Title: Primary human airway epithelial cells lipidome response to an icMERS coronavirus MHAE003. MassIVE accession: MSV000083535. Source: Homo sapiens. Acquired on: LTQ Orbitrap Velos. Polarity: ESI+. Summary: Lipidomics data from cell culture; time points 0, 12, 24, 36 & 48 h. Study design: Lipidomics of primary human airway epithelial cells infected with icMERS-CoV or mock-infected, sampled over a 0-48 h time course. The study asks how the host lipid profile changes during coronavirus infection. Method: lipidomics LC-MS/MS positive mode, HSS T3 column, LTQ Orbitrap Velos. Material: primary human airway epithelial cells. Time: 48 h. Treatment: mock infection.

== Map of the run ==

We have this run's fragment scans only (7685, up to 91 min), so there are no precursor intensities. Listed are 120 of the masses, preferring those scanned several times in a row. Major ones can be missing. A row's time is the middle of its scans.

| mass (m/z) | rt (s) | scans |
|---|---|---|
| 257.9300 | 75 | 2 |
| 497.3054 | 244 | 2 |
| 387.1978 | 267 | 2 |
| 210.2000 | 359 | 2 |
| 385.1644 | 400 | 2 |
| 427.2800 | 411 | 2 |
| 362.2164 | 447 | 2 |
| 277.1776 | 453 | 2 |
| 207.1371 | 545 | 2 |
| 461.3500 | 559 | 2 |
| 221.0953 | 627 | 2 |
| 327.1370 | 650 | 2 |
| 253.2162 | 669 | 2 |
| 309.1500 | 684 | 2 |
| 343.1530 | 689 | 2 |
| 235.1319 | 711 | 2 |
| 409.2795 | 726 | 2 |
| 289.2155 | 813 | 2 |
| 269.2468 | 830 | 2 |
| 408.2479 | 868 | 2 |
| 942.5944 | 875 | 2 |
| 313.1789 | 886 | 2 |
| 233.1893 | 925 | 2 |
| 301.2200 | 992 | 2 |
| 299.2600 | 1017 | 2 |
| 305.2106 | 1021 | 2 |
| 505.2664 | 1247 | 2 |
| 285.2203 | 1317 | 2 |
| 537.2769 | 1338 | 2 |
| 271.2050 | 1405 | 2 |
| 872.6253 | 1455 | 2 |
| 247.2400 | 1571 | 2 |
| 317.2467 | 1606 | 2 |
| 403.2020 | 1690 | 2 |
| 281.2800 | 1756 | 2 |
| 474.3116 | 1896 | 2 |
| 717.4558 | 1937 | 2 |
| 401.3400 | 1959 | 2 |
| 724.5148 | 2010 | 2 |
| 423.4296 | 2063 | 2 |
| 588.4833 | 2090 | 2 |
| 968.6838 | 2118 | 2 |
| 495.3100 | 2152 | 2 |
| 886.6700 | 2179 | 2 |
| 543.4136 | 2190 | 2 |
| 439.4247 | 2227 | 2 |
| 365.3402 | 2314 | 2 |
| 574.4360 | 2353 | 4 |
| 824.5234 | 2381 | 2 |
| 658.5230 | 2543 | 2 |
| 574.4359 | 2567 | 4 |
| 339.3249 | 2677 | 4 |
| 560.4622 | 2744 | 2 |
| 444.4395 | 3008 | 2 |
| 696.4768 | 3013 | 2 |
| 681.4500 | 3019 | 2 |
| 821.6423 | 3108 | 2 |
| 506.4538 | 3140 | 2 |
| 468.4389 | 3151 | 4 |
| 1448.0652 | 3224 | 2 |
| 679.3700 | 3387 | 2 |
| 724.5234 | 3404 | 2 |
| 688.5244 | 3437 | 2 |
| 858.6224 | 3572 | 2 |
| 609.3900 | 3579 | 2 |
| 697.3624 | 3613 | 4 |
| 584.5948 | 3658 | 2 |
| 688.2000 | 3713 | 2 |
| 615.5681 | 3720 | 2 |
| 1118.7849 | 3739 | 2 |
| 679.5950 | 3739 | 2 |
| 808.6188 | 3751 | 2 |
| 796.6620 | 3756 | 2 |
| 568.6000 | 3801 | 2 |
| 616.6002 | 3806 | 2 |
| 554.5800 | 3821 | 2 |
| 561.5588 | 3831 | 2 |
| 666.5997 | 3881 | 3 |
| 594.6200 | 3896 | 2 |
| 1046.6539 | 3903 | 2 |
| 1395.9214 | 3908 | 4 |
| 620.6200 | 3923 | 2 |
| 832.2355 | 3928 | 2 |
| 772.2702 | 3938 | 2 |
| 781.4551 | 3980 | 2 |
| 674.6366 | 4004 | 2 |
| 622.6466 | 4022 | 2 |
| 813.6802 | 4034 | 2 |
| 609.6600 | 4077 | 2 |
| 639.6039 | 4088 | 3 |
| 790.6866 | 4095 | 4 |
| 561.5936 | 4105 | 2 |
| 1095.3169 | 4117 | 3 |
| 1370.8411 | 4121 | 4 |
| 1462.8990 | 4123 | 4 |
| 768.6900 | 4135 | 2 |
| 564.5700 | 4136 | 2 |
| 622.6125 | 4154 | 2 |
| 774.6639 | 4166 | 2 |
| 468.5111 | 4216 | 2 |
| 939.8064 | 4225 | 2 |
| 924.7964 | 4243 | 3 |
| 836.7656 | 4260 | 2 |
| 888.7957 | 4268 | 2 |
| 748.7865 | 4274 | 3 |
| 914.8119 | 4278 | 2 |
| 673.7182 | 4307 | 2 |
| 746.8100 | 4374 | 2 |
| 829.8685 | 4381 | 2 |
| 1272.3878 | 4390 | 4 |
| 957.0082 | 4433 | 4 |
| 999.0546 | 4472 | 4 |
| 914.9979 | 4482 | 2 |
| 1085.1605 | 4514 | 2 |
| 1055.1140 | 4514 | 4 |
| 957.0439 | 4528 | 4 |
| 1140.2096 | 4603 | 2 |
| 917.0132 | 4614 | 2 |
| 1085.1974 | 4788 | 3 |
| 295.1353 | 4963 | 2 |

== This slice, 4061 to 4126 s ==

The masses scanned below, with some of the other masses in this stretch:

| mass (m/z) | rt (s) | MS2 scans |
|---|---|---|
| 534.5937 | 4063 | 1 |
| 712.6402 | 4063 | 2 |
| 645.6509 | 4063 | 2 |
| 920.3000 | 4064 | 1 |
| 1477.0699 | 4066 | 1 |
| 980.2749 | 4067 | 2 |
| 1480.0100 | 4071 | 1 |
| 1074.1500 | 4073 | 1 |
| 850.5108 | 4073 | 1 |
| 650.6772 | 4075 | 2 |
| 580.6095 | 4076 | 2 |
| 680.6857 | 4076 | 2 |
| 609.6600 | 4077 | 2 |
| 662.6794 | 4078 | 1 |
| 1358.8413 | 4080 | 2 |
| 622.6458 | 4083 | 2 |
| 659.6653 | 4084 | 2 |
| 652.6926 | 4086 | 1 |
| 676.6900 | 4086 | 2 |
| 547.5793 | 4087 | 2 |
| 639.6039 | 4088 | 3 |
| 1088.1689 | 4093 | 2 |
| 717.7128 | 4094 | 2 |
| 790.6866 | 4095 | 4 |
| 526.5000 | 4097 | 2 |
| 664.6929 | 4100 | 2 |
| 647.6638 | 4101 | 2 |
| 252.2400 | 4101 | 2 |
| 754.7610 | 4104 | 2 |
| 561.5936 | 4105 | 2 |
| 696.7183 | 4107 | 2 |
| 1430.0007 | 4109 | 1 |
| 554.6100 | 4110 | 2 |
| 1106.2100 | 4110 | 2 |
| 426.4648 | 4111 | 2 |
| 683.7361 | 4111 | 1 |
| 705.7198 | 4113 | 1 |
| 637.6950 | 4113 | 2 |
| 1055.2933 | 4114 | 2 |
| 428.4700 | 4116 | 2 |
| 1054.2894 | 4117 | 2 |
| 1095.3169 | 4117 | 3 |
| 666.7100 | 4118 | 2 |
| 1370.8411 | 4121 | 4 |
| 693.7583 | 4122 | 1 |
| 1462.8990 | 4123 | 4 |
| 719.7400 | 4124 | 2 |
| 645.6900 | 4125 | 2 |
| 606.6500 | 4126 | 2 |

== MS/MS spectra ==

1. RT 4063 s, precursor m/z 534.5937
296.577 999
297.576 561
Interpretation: Ion formula probably C37H76N+. This scan alone may not settle the call.

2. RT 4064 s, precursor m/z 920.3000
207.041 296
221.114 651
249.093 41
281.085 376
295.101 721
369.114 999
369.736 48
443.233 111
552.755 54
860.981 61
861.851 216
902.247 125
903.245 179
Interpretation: Ion formula probably C39H54NO24+.
Peaks: m/z 443.233 C33H31O+ | m/z 295.101 C11H19O9+ | m/z 281.085 C10H17O9+

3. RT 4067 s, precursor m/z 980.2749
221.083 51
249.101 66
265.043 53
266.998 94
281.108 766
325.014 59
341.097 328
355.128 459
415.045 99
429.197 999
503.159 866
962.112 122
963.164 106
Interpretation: Likely siloxane background ion. This scan alone may not settle the call.

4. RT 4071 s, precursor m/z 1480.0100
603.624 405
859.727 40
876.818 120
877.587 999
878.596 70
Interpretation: Ion formula probably C81H150NaO17P2+. This scan alone may not settle the call. Much of the strong signal is not assigned to this ion.

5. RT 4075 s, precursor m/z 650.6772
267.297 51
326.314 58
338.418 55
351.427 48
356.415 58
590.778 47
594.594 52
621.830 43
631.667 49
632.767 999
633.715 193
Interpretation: Ion formula probably C43H88NO2+. This scan alone may not settle the call.

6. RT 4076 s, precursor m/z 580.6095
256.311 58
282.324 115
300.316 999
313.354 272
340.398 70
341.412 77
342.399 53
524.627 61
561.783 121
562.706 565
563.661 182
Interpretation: Likely inorganic or metal-containing ion. This scan alone may not settle the call.

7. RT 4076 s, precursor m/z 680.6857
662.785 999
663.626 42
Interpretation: Ion formula C44H90NO3+; adduct and structure open. This scan alone may not settle the call. Much of the strong signal is not assigned to this ion.

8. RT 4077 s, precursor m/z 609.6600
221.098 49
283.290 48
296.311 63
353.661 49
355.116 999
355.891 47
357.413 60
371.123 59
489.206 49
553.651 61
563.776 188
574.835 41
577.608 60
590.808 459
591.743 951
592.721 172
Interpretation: Likely inorganic or metal-containing ion. This scan alone may not settle the call.

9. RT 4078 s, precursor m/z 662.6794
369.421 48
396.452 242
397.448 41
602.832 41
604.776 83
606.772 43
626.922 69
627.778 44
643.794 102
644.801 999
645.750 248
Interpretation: Ion formula probably C44H88NO2+. This scan alone may not settle the call.

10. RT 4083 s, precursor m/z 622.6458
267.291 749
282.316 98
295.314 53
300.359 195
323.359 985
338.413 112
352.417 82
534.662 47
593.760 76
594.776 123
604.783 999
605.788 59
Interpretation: Ion formula probably C41H84NO2+. This scan alone may not settle the call. Much of the strong signal is not assigned to this ion.

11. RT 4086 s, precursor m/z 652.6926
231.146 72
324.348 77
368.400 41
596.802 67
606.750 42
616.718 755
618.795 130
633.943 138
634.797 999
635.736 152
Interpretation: Likely inorganic or metal-containing ion. This scan alone may not settle the call.

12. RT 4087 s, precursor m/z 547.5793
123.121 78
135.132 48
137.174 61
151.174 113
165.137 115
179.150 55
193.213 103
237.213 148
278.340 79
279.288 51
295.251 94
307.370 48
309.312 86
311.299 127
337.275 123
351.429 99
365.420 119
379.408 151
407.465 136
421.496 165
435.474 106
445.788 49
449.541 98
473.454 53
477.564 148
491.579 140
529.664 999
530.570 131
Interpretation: Ion formula probably C38H75O+. This scan alone may not settle the call.

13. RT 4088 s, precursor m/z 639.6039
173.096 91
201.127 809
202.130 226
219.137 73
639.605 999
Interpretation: Ranked ion formulas (unconfirmed): C44H79O2+ 0.65; C39H79N2O4+ 0.17. If right, neutral C44H78O2, [M+H]+. Under C44H79O2+: fragment formulas: 219.137 C14H19O2+, 201.127 C14H17O+, 173.096 C12H13O+. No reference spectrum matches.

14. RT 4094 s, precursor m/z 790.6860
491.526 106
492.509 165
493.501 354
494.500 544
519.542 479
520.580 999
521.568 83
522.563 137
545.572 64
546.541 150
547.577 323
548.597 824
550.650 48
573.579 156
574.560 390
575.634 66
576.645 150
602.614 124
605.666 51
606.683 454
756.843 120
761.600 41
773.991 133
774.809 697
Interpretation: Ion formula C49H92NO6+; adduct and structure open. This scan alone may not settle the call.

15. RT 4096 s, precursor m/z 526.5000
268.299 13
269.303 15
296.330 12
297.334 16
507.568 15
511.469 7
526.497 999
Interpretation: Likely inorganic or metal-containing ion. This scan alone may not settle the call.

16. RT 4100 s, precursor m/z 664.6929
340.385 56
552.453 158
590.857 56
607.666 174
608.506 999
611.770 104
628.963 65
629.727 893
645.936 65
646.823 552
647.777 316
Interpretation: Ion formula probably C44H90NO2+. This scan alone may not settle the call. Much of the strong signal is not assigned to this ion.

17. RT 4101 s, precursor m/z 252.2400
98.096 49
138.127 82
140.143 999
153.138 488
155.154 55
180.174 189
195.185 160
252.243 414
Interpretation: Likely formula C15H29N3 ([M+H]+, ion C15H30N3+).
Peaks: m/z 252.243 precursor | m/z 195.185 C12H23N2+ | m/z 180.174 C12H22N+ | m/z 155.154 C9H19N2+ | m/z 153.138 C9H17N2+ | m/z 140.143 C9H18N+ | m/z 138.127 C9H16N+ | m/z 98.096 C6H12N+

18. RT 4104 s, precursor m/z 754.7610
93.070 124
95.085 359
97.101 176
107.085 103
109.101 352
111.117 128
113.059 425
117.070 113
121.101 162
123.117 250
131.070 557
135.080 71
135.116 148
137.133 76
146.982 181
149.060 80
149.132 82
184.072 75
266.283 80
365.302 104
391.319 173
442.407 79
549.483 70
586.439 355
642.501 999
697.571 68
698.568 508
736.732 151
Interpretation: Small ions: 149.132 C11H17+, 137.133 C10H17+, 135.116 C10H15+, 123.117 C9H15+, 121.101 C9H13+, 117.070 C9H9+, 111.117 C8H15+, 109.101 C8H13+, 107.085 C8H11+, 97.101 C7H13+, 95.085 C7H11+, 93.070 C7H9+. No formula scored well. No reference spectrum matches.

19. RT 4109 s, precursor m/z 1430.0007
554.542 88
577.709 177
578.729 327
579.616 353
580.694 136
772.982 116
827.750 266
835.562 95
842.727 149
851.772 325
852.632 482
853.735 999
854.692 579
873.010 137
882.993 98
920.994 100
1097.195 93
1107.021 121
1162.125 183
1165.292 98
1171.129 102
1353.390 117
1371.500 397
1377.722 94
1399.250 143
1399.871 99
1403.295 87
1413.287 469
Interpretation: Ion formula probably C79H147O17P2+. Another ion of the same compound would help confirm this. Much of the strong signal is not assigned to this ion.

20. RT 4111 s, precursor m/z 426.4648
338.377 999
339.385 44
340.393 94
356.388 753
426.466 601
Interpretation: Ion formula C28H60NO+; adduct and structure open.
Peaks: m/z 426.466 precursor | m/z 356.388 C23H50NO+ | m/z 340.393 C23H50N+ | m/z 338.377 C23H48N+

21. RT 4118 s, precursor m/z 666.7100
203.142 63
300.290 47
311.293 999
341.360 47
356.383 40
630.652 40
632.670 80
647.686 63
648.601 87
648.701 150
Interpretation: Ion formula probably C44H92NO2+.
Peaks: m/z 648.701 C44H90NO+ | m/z 632.670 C43H86NO+ | m/z 311.293 C20H39O2+ | m/z 300.290 C18H38NO2+

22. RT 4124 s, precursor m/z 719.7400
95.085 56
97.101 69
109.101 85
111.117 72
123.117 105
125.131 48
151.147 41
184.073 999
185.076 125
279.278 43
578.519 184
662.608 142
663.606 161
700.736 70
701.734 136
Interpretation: Losses from the precursor: H2O to 701.734. Small ions: 123.117 C9H15+, 111.117 C8H15+, 109.101 C8H13+, 97.101 C7H13+, 95.085 C7H11+. No formula scored well. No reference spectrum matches.

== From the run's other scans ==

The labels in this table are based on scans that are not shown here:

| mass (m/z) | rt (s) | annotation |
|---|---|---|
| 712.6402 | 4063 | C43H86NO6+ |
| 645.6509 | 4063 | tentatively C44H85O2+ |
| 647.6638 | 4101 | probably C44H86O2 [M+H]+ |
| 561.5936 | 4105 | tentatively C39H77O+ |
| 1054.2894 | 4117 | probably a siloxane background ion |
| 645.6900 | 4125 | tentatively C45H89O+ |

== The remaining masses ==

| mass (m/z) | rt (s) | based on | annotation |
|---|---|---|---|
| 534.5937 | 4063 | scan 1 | tentatively C37H76N+ |
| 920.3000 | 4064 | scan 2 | tentatively C39H54NO24+ |
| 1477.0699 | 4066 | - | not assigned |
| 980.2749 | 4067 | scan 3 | probably a siloxane background ion |
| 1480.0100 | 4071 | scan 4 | tentatively C81H150NaO17P2+ (the spectrum may be mixed) |
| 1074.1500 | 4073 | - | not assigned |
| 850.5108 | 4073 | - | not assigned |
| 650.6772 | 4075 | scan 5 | tentatively C43H88NO2+ |
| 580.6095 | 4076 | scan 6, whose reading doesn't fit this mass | not assigned |
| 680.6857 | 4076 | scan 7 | probably C44H90NO3+ (the spectrum may be mixed) |
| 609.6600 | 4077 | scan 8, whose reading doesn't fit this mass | not assigned |
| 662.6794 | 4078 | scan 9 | tentatively C44H88NO2+ |
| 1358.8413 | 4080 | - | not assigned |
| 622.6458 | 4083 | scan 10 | tentatively C41H84NO2+ (the spectrum may be mixed) |
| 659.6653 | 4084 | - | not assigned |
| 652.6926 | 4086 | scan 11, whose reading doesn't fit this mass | not assigned |
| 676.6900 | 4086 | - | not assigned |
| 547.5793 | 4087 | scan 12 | tentatively C38H75O+ |
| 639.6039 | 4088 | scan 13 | not assigned |
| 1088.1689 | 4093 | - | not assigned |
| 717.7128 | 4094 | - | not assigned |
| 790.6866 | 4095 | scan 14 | probably C49H92NO6+ |
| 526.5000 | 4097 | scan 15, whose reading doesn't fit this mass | not assigned |
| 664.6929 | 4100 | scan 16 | tentatively C44H90NO2+ (the spectrum may be mixed) |
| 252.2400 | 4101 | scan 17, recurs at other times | probably C15H29N3 [M+H]+ (perhaps background, or a peak's tail) |
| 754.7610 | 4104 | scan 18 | not assigned |
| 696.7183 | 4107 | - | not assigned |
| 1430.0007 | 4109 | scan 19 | tentatively C79H147O17P2+ (the spectrum may be mixed) |
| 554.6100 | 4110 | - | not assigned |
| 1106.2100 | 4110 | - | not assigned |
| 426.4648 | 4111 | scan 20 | C28H60NO+ |
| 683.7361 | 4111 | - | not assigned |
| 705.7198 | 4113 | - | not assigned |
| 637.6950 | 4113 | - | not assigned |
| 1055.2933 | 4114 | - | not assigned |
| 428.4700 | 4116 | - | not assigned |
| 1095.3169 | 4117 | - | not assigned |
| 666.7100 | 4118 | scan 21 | tentatively C44H92NO2+ |
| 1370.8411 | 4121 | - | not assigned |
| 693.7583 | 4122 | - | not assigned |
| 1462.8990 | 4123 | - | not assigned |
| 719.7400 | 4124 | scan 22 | not assigned |
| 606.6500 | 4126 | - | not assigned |